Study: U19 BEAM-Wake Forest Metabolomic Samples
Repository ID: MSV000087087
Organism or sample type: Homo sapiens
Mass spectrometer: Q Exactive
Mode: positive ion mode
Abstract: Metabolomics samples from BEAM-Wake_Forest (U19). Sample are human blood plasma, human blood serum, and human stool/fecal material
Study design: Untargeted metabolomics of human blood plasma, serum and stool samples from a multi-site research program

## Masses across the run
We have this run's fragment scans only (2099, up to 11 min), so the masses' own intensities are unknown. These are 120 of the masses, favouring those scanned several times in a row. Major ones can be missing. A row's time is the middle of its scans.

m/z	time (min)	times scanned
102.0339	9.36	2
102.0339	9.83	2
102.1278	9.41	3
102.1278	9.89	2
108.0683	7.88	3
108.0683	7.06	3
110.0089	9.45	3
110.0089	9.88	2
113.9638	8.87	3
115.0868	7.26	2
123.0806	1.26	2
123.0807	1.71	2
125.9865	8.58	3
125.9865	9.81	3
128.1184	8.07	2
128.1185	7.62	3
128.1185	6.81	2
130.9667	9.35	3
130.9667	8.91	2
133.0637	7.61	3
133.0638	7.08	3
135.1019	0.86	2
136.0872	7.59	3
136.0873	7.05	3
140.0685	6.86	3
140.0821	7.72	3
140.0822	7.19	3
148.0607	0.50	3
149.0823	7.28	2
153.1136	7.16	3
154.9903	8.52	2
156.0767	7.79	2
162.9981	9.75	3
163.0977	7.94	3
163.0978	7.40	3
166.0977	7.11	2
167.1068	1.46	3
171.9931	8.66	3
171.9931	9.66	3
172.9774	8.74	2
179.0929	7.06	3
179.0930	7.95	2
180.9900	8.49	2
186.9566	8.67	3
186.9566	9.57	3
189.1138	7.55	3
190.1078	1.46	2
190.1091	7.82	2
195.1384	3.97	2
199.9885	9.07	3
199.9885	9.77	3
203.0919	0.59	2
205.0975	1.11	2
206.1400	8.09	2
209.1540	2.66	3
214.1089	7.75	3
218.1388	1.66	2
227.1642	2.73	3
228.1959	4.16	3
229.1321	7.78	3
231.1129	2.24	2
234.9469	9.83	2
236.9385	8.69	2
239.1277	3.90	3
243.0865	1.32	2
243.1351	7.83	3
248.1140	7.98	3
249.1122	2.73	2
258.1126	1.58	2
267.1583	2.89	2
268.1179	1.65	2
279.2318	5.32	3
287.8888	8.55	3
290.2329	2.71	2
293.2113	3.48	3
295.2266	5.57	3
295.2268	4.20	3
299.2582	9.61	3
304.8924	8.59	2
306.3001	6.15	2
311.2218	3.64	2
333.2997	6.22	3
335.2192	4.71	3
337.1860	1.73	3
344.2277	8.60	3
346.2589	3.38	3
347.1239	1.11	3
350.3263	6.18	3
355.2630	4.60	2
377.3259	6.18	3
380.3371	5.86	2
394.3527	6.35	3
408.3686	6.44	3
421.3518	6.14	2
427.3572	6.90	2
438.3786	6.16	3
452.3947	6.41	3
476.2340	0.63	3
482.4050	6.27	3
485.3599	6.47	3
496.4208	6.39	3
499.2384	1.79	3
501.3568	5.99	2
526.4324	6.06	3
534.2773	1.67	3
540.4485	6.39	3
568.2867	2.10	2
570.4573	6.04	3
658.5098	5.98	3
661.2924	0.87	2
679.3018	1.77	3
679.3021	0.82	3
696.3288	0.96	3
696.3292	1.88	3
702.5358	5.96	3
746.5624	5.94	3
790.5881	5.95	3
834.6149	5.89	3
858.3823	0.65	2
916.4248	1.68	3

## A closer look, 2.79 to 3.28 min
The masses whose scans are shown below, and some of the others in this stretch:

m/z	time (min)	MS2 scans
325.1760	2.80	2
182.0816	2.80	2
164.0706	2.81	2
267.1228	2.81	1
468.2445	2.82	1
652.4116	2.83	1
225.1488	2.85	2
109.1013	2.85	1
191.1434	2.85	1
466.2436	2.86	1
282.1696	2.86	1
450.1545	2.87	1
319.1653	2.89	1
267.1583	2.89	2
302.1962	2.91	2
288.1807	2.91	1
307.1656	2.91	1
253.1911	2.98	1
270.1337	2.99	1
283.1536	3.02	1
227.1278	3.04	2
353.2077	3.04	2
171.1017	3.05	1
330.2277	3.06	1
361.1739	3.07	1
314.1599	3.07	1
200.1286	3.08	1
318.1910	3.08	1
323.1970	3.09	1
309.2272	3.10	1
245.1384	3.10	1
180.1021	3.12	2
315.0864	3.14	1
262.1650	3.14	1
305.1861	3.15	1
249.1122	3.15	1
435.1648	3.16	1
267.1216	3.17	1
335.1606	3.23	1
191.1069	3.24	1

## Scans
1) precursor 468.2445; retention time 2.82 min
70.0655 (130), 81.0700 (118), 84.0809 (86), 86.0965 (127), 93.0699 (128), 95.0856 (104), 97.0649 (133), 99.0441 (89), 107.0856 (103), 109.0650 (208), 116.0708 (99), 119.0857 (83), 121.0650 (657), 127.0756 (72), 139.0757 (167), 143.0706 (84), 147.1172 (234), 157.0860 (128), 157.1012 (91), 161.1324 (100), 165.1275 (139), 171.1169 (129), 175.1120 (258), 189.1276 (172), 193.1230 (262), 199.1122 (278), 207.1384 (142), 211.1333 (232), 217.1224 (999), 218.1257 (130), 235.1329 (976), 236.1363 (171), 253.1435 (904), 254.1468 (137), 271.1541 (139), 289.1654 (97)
C20H38NO11+; most likely C20H34O11 as [M+NH4]+. No structure assigned. Confidence 0.98.
Assigned peaks: m/z 289.1654 C14H25O6+ | m/z 271.1541 C14H23O5+ | m/z 253.1435 C14H21O4+ | m/z 235.1329 C14H19O3+ | m/z 217.1224 C14H17O2+ | m/z 211.1333 C12H19O3+ | m/z 207.1384 C13H19O2+ | m/z 199.1122 C14H15O+ | m/z 193.1230 C12H17O2+ | m/z 189.1276 C13H17O+ | m/z 175.1120 C12H15O+ | m/z 171.1169 C13H15+ | m/z 165.1275 C11H17O+ | m/z 161.1324 C12H17+ | m/z 157.1012 C12H13+ | m/z 157.0860 C8H13O3+ | m/z 147.1172 C11H15+ | m/z 143.0706 C7H11O3+ | m/z 139.0757 C8H11O2+ | m/z 127.0756 C7H11O2+ | m/z 121.0650 C8H9O+ | m/z 119.0857 C9H11+ | m/z 109.0650 C7H9O+ | m/z 107.0856 C8H11+ | m/z 99.0441 C5H7O2+ | m/z 97.0649 C6H9O+ | m/z 95.0856 C7H11+ | m/z 93.0699 C7H9+ | m/z 81.0700 C6H9+

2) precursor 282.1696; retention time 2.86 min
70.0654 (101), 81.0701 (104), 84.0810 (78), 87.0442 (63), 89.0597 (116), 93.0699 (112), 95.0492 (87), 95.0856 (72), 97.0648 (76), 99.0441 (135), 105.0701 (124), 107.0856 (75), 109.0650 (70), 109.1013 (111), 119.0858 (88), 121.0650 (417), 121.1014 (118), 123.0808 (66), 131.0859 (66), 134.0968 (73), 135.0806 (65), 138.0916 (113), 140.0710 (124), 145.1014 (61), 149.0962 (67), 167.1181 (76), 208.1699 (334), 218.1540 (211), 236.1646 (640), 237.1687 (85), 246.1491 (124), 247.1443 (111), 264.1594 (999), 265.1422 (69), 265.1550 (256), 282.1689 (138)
The ion is C15H24NO4+. Confidence 1.00.
Assigned peaks: m/z 282.1689 precursor | m/z 264.1594 C15H22NO3+ | m/z 246.1491 C15H20NO2+ | m/z 236.1646 C14H22NO2+ | m/z 218.1540 C14H20NO+ | m/z 208.1699 C13H22NO+ | m/z 149.0962 C10H13O+ | m/z 145.1014 C11H13+ | m/z 140.0710 C7H10NO2+ | m/z 138.0916 C8H12NO+ | m/z 135.0806 C9H11O+ | m/z 134.0968 C9H12N+ | m/z 131.0859 C10H11+ | m/z 123.0808 C8H11O+ | m/z 121.1014 C9H13+ | m/z 121.0650 C8H9O+ | m/z 119.0858 C9H11+ | m/z 109.1013 C8H13+ | m/z 109.0650 C7H9O+ | m/z 107.0856 C8H11+ | m/z 105.0701 C8H9+ | m/z 99.0441 C5H7O2+ | m/z 97.0648 C6H9O+ | m/z 95.0856 C7H11+ | m/z 95.0492 C6H7O+ | m/z 93.0699 C7H9+ | m/z 87.0442 C4H7O2+ | m/z 84.0810 C5H10N+ | m/z 81.0701 C6H9+ | m/z 70.0654 C4H8N+

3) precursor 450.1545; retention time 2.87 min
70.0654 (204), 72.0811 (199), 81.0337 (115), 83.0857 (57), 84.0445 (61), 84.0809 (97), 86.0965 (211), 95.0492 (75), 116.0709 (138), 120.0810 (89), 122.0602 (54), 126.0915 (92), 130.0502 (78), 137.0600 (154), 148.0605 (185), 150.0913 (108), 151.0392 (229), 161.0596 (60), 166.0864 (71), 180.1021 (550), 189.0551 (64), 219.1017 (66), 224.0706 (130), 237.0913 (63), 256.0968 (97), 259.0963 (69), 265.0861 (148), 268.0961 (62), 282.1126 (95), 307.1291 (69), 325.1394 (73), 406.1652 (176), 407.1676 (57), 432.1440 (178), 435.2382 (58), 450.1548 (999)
C25H24NO7+; most likely C25H23NO7 as [M+H]+. No structure assigned. Confidence 0.77.
Assigned peaks: m/z 450.1548 precursor | m/z 432.1440 C25H22NO6+ | m/z 406.1652 C24H24NO5+ | m/z 282.1126 C17H16NO3+ | m/z 268.0961 C16H14NO3+ | m/z 265.0861 C17H13O3+ | m/z 259.0963 C15H15O4+ | m/z 256.0968 C15H14NO3+ | m/z 237.0913 C16H13O2+ | m/z 224.0706 C14H10NO2+ | m/z 219.1017 C13H15O3+ | m/z 189.0551 C11H9O3+ | m/z 180.1021 C10H14NO2+ | m/z 166.0864 C9H12NO2+ | m/z 161.0596 C10H9O2+ | m/z 151.0392 C8H7O3+ | m/z 150.0913 C9H12NO+ | m/z 148.0605 C5H10NO4+ | m/z 137.0600 C8H9O2+ | m/z 130.0502 C5H8NO3+ | m/z 126.0915 C7H12NO+ | m/z 122.0602 C7H8NO+ | m/z 120.0810 C8H10N+ | m/z 116.0709 C5H10NO2+ | m/z 95.0492 C6H7O+ | m/z 86.0965 C5H12N+ | m/z 84.0809 C5H10N+ | m/z 84.0445 C4H6NO+ | m/z 83.0857 C6H11+ | m/z 81.0337 C5H5O+ | m/z 72.0811 C4H10N+ | m/z 70.0654 C4H8N+

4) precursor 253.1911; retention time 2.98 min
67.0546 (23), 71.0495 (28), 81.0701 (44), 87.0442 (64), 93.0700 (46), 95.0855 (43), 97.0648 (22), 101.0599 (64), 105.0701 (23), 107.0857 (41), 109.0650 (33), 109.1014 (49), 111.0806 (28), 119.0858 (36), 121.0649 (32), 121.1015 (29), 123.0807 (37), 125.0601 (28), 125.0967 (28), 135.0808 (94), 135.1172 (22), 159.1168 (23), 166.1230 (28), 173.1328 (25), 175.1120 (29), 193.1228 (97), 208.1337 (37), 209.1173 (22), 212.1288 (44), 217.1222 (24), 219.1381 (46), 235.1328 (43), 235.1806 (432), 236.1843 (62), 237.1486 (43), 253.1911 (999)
Tentative composition C14H25N2O2+. Confidence 0.76.
Assigned peaks: m/z 253.1911 precursor | m/z 235.1806 C14H23N2O+ | m/z 208.1337 C12H18NO2+ | m/z 193.1228 C12H17O2+ | m/z 175.1120 C12H15O+ | m/z 173.1328 C13H17+ | m/z 166.1230 C10H16NO+ | m/z 159.1168 C12H15+ | m/z 135.1172 C10H15+ | m/z 135.0808 C9H11O+ | m/z 125.0967 C8H13O+ | m/z 125.0601 C7H9O2+ | m/z 123.0807 C8H11O+ | m/z 121.1015 C9H13+ | m/z 121.0649 C8H9O+ | m/z 119.0858 C9H11+ | m/z 111.0806 C7H11O+ | m/z 109.1014 C8H13+ | m/z 109.0650 C7H9O+ | m/z 107.0857 C8H11+ | m/z 105.0701 C8H9+ | m/z 101.0599 C5H9O2+ | m/z 97.0648 C6H9O+ | m/z 95.0855 C7H11+ | m/z 93.0700 C7H9+ | m/z 87.0442 C4H7O2+ | m/z 81.0701 C6H9+ | m/z 71.0495 C4H7O+ | m/z 67.0546 C5H7+

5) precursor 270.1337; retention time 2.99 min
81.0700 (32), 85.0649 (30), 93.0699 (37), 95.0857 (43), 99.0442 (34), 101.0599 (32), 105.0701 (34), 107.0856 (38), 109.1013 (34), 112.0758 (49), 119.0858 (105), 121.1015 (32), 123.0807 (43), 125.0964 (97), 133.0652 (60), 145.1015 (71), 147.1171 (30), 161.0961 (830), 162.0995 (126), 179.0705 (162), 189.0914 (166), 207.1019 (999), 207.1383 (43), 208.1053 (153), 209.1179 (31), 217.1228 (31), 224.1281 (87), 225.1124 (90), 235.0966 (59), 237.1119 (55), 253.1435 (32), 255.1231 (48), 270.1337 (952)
C13H20NO5+; most likely C13H16O5 as [M+NH4]+. No structure assigned. Confidence 0.84.
Assigned peaks: m/z 270.1337 precursor | m/z 235.0966 C13H15O4+ | m/z 225.1124 C12H17O4+ | m/z 224.1281 C12H18NO3+ | m/z 207.1019 C12H15O3+ | m/z 189.0914 C12H13O2+ | m/z 179.0705 C10H11O3+ | m/z 161.0961 C11H13O+ | m/z 145.1015 C11H13+ | m/z 133.0652 C9H9O+ | m/z 125.0964 C8H13O+ | m/z 123.0807 C8H11O+ | m/z 119.0858 C9H11+ | m/z 95.0857 C7H11+

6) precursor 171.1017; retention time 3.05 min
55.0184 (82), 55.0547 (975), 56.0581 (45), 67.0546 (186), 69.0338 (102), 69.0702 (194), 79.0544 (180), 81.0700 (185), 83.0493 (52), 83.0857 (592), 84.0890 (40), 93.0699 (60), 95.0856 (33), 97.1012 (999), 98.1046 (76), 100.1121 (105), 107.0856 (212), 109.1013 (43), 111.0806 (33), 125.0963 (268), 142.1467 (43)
The ion is C9H15O3+. Confidence 1.00. Likely class: Lactones.
Assigned peaks: m/z 125.0963 C8H13O+ | m/z 109.1013 C8H13+ | m/z 107.0856 C8H11+ | m/z 97.1012 C7H13+ | m/z 93.0699 C7H9+ | m/z 83.0857 C6H11+ | m/z 83.0493 C5H7O+ | m/z 81.0700 C6H9+ | m/z 79.0544 C6H7+ | m/z 69.0702 C5H9+ | m/z 69.0338 C4H5O+ | m/z 67.0546 C5H7+ | m/z 55.0547 C4H7+ | m/z 55.0184 C3H3O+

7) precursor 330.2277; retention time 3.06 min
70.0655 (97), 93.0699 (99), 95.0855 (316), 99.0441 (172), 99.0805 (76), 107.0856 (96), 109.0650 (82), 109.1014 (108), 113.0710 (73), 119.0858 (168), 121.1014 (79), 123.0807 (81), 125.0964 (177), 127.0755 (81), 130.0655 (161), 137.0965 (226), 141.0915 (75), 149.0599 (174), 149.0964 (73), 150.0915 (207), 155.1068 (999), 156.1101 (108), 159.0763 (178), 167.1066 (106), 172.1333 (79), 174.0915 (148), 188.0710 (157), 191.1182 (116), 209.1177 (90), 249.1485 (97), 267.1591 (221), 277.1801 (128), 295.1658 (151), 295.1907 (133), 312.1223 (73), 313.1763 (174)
The ion is C17H32NO5+. Confidence 0.98.
Assigned peaks: m/z 295.1907 C17H27O4+ | m/z 277.1801 C17H25O3+ | m/z 267.1591 C15H23O4+ | m/z 249.1485 C15H21O3+ | m/z 174.0915 C11H12NO+ | m/z 172.1333 C9H18NO2+ | m/z 167.1066 C10H15O2+ | m/z 155.1068 C9H15O2+ | m/z 150.0915 C9H12NO+ | m/z 149.0964 C10H13O+ | m/z 149.0599 C9H9O2+ | m/z 141.0915 C8H13O2+ | m/z 137.0965 C9H13O+ | m/z 127.0755 C7H11O2+ | m/z 125.0964 C8H13O+ | m/z 123.0807 C8H11O+ | m/z 121.1014 C9H13+ | m/z 119.0858 C9H11+ | m/z 109.1014 C8H13+ | m/z 109.0650 C7H9O+ | m/z 107.0856 C8H11+ | m/z 99.0805 C6H11O+ | m/z 99.0441 C5H7O2+ | m/z 95.0855 C7H11+ | m/z 93.0699 C7H9+

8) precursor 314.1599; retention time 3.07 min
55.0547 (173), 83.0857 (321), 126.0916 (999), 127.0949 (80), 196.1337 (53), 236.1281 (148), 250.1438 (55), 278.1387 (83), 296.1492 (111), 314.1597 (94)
The ion is C15H24NO6+. Confidence 0.97.
Assigned peaks: m/z 314.1597 precursor | m/z 296.1492 C15H22NO5+ | m/z 278.1387 C15H20NO4+ | m/z 250.1438 C14H20NO3+ | m/z 236.1281 C13H18NO3+ | m/z 196.1337 C11H18NO2+ | m/z 126.0916 C7H12NO+ | m/z 83.0857 C6H11+ | m/z 55.0547 C4H7+

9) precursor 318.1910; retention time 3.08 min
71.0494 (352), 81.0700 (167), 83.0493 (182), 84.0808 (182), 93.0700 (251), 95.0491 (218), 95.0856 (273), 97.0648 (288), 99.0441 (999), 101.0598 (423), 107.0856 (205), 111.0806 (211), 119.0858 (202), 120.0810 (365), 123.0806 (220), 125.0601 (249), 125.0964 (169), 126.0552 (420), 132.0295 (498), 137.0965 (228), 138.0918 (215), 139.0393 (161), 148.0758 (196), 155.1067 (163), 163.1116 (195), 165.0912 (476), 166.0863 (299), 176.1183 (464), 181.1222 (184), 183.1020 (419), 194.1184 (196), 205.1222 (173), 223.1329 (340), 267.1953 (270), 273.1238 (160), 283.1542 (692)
The ion is C15H28NO6+. Confidence 0.96.
Assigned peaks: m/z 283.1542 C15H23O5+ | m/z 223.1329 C13H19O3+ | m/z 205.1222 C13H17O2+ | m/z 183.1020 C10H15O3+ | m/z 181.1222 C11H17O2+ | m/z 166.0863 C9H12NO2+ | m/z 165.0912 C10H13O2+ | m/z 163.1116 C11H15O+ | m/z 155.1067 C9H15O2+ | m/z 139.0393 C7H7O3+ | m/z 137.0965 C9H13O+ | m/z 125.0964 C8H13O+ | m/z 125.0601 C7H9O2+ | m/z 123.0806 C8H11O+ | m/z 119.0858 C9H11+ | m/z 111.0806 C7H11O+ | m/z 107.0856 C8H11+ | m/z 101.0598 C5H9O2+ | m/z 99.0441 C5H7O2+ | m/z 97.0648 C6H9O+ | m/z 95.0856 C7H11+ | m/z 95.0491 C6H7O+ | m/z 93.0700 C7H9+ | m/z 83.0493 C5H7O+ | m/z 81.0700 C6H9+ | m/z 71.0494 C4H7O+

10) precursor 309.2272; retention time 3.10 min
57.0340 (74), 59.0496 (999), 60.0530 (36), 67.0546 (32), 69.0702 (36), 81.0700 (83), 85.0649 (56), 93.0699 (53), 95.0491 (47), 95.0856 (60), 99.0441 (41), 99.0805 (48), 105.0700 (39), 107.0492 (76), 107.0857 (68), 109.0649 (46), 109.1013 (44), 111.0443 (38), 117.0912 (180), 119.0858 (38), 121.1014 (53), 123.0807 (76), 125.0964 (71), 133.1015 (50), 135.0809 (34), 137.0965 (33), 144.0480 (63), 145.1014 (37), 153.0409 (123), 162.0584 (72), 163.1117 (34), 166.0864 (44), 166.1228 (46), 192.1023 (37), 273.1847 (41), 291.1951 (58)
C15H33O6+; most likely C15H32O6 as [M+H]+. No structure assigned. Confidence 0.99. Likely class: Organooxygen compounds.
Assigned peaks: m/z 133.1015 C10H13+ | m/z 125.0964 C8H13O+ | m/z 123.0807 C8H11O+ | m/z 121.1014 C9H13+ | m/z 117.0912 C6H13O2+ | m/z 109.1013 C8H13+ | m/z 109.0649 C7H9O+ | m/z 107.0857 C8H11+ | m/z 107.0492 C7H7O+ | m/z 99.0805 C6H11O+ | m/z 99.0441 C5H7O2+ | m/z 95.0856 C7H11+ | m/z 95.0491 C6H7O+ | m/z 93.0699 C7H9+ | m/z 85.0649 C5H9O+ | m/z 81.0700 C6H9+ | m/z 59.0496 C3H7O+ | m/z 57.0340 C3H5O+

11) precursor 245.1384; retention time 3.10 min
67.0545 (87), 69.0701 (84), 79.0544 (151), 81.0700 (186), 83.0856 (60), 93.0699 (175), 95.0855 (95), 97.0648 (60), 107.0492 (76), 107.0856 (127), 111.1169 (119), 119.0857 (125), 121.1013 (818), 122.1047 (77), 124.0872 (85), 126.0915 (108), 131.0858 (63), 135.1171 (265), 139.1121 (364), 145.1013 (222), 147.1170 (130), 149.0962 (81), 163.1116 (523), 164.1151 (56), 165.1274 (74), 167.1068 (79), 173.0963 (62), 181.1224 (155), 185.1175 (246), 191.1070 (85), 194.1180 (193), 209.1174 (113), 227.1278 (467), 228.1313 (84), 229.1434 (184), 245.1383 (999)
The ion is C12H21O5+. Confidence 0.99.
Assigned peaks: m/z 245.1383 precursor | m/z 227.1278 C12H19O4+ | m/z 209.1174 C12H17O3+ | m/z 191.1070 C12H15O2+ | m/z 185.1175 C10H17O3+ | m/z 181.1224 C11H17O2+ | m/z 173.0963 C12H13O+ | m/z 167.1068 C10H15O2+ | m/z 165.1274 C11H17O+ | m/z 163.1116 C11H15O+ | m/z 149.0962 C10H13O+ | m/z 147.1170 C11H15+ | m/z 145.1013 C11H13+ | m/z 139.1121 C9H15O+ | m/z 135.1171 C10H15+ | m/z 131.0858 C10H11+ | m/z 121.1013 C9H13+ | m/z 119.0857 C9H11+ | m/z 111.1169 C8H15+ | m/z 107.0856 C8H11+ | m/z 107.0492 C7H7O+ | m/z 97.0648 C6H9O+ | m/z 95.0855 C7H11+ | m/z 93.0699 C7H9+ | m/z 83.0856 C6H11+ | m/z 81.0700 C6H9+ | m/z 79.0544 C6H7+ | m/z 69.0701 C5H9+ | m/z 67.0545 C5H7+

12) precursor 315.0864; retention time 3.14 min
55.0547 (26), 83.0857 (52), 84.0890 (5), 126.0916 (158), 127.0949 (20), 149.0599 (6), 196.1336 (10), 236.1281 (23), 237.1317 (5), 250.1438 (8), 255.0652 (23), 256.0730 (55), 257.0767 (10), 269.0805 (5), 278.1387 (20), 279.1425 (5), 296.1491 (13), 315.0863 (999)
Tentative composition C17H15O6+. Another ion of the same compound would help confirm this.

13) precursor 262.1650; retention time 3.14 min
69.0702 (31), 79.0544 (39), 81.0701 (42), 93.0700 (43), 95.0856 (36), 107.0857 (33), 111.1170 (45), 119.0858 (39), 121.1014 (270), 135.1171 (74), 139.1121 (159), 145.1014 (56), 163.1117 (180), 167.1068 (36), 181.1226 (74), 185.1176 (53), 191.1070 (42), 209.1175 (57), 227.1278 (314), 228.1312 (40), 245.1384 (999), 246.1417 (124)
The ion is C12H24NO5+. Confidence 1.00.
Assigned peaks: m/z 245.1384 C12H21O5+ | m/z 227.1278 C12H19O4+ | m/z 209.1175 C12H17O3+ | m/z 191.1070 C12H15O2+ | m/z 185.1176 C10H17O3+ | m/z 181.1226 C11H17O2+ | m/z 163.1117 C11H15O+ | m/z 145.1014 C11H13+ | m/z 139.1121 C9H15O+ | m/z 135.1171 C10H15+ | m/z 121.1014 C9H13+ | m/z 111.1170 C8H15+ | m/z 93.0700 C7H9+ | m/z 81.0701 C6H9+

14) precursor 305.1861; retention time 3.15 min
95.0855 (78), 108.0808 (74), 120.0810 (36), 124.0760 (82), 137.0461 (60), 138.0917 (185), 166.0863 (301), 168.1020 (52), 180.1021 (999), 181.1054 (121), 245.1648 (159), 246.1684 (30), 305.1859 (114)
The ion is C17H25N2O3+. Confidence 0.98.
Assigned peaks: m/z 305.1859 precursor | m/z 245.1648 C15H21N2O+ | m/z 180.1021 C10H14NO2+ | m/z 168.1020 C9H14NO2+ | m/z 166.0863 C9H12NO2+ | m/z 138.0917 C8H12NO+ | m/z 124.0760 C7H10NO+ | m/z 108.0808 C7H10N+ | m/z 95.0855 C7H11+

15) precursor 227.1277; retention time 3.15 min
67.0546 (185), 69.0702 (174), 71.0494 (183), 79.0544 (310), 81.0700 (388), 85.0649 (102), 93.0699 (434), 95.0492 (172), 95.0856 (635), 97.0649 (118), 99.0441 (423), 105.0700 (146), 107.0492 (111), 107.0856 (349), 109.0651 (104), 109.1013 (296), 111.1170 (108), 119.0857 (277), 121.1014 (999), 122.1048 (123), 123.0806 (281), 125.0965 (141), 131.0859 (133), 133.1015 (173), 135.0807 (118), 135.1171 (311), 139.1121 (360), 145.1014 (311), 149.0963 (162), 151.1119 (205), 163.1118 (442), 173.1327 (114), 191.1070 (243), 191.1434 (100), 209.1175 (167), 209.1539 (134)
The ion is C12H19O4+. Possibly formed in the source. Confidence 1.00.
Assigned peaks: m/z 209.1175 C12H17O3+ | m/z 191.1070 C12H15O2+ | m/z 163.1118 C11H15O+ | m/z 151.1119 C10H15O+ | m/z 149.0963 C10H13O+ | m/z 145.1014 C11H13+ | m/z 139.1121 C9H15O+ | m/z 135.1171 C10H15+ | m/z 135.0807 C9H11O+ | m/z 133.1015 C10H13+ | m/z 131.0859 C10H11+ | m/z 125.0965 C8H13O+ | m/z 123.0806 C8H11O+ | m/z 121.1014 C9H13+ | m/z 119.0857 C9H11+ | m/z 111.1170 C8H15+ | m/z 109.1013 C8H13+ | m/z 109.0651 C7H9O+ | m/z 107.0856 C8H11+ | m/z 107.0492 C7H7O+ | m/z 105.0700 C8H9+ | m/z 99.0441 C5H7O2+ | m/z 97.0649 C6H9O+ | m/z 95.0856 C7H11+ | m/z 95.0492 C6H7O+ | m/z 93.0699 C7H9+ | m/z 85.0649 C5H9O+ | m/z 81.0700 C6H9+ | m/z 79.0544 C6H7+ | m/z 71.0494 C4H7O+ | m/z 69.0702 C5H9+ | m/z 67.0546 C5H7+

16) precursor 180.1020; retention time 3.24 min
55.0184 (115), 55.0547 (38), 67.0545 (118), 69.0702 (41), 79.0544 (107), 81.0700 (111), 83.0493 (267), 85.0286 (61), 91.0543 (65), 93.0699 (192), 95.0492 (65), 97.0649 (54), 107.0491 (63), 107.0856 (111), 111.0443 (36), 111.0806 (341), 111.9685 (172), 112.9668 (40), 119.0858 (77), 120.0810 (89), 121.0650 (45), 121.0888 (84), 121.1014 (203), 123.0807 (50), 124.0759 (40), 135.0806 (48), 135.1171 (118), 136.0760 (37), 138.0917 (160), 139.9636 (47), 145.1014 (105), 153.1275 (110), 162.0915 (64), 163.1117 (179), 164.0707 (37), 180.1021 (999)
The ion is C10H14NO2+. Confidence 0.99.
Assigned peaks: m/z 180.1021 precursor | m/z 164.0707 C9H10NO2+ | m/z 162.0915 C10H12NO+ | m/z 138.0917 C8H12NO+ | m/z 136.0760 C8H10NO+ | m/z 135.0806 C9H11O+ | m/z 124.0759 C7H10NO+ | m/z 123.0807 C8H11O+ | m/z 121.1014 C9H13+ | m/z 121.0888 C8H11N+• | m/z 121.0650 C8H9O+ | m/z 120.0810 C8H10N+ | m/z 119.0858 C9H11+ | m/z 111.0806 C7H11O+ | m/z 111.0443 C6H7O2+ | m/z 107.0856 C8H11+ | m/z 107.0491 C7H7O+ | m/z 97.0649 C6H9O+ | m/z 95.0492 C6H7O+ | m/z 93.0699 C7H9+ | m/z 91.0543 C7H7+ | m/z 85.0286 C4H5O2+ | m/z 83.0493 C5H7O+ | m/z 81.0700 C6H9+ | m/z 79.0544 C6H7+ | m/z 69.0702 C5H9+ | m/z 67.0545 C5H7+ | m/z 55.0547 C4H7+ | m/z 55.0184 C3H3O+

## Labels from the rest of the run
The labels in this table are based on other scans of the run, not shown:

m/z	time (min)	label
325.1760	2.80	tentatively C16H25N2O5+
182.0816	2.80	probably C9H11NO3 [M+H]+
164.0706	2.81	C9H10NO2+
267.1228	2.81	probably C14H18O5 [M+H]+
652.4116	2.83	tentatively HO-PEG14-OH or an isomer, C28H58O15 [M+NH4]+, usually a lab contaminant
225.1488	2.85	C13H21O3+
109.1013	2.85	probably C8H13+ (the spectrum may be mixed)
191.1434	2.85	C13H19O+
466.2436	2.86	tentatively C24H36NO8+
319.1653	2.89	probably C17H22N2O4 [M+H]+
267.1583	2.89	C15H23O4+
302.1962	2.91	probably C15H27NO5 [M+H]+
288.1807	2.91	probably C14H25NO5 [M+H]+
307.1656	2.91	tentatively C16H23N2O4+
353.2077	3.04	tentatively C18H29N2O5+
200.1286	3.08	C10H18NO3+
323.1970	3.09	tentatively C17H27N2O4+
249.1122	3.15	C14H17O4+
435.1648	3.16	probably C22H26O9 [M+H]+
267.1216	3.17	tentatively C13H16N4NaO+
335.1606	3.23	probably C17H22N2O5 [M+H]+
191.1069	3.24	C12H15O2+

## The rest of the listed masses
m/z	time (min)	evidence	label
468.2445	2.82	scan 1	probably C20H34O11 [M+NH4]+
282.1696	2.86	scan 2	C15H24NO4+
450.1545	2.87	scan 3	probably C25H23NO7 [M+H]+
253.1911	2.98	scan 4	tentatively C14H25N2O2+
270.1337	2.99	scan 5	probably C13H16O5 [M+NH4]+
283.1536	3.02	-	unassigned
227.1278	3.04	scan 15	C12H19O4+
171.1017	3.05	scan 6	C9H15O3+
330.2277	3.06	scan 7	C17H32NO5+
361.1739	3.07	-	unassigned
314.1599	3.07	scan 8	C15H24NO6+
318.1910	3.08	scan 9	C15H28NO6+
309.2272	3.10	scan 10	probably C15H32O6 [M+H]+
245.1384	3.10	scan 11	C12H21O5+
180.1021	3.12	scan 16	C10H14NO2+
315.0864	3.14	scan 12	tentatively C17H15O6+
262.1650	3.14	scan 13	C12H24NO5+
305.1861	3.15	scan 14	C17H25N2O3+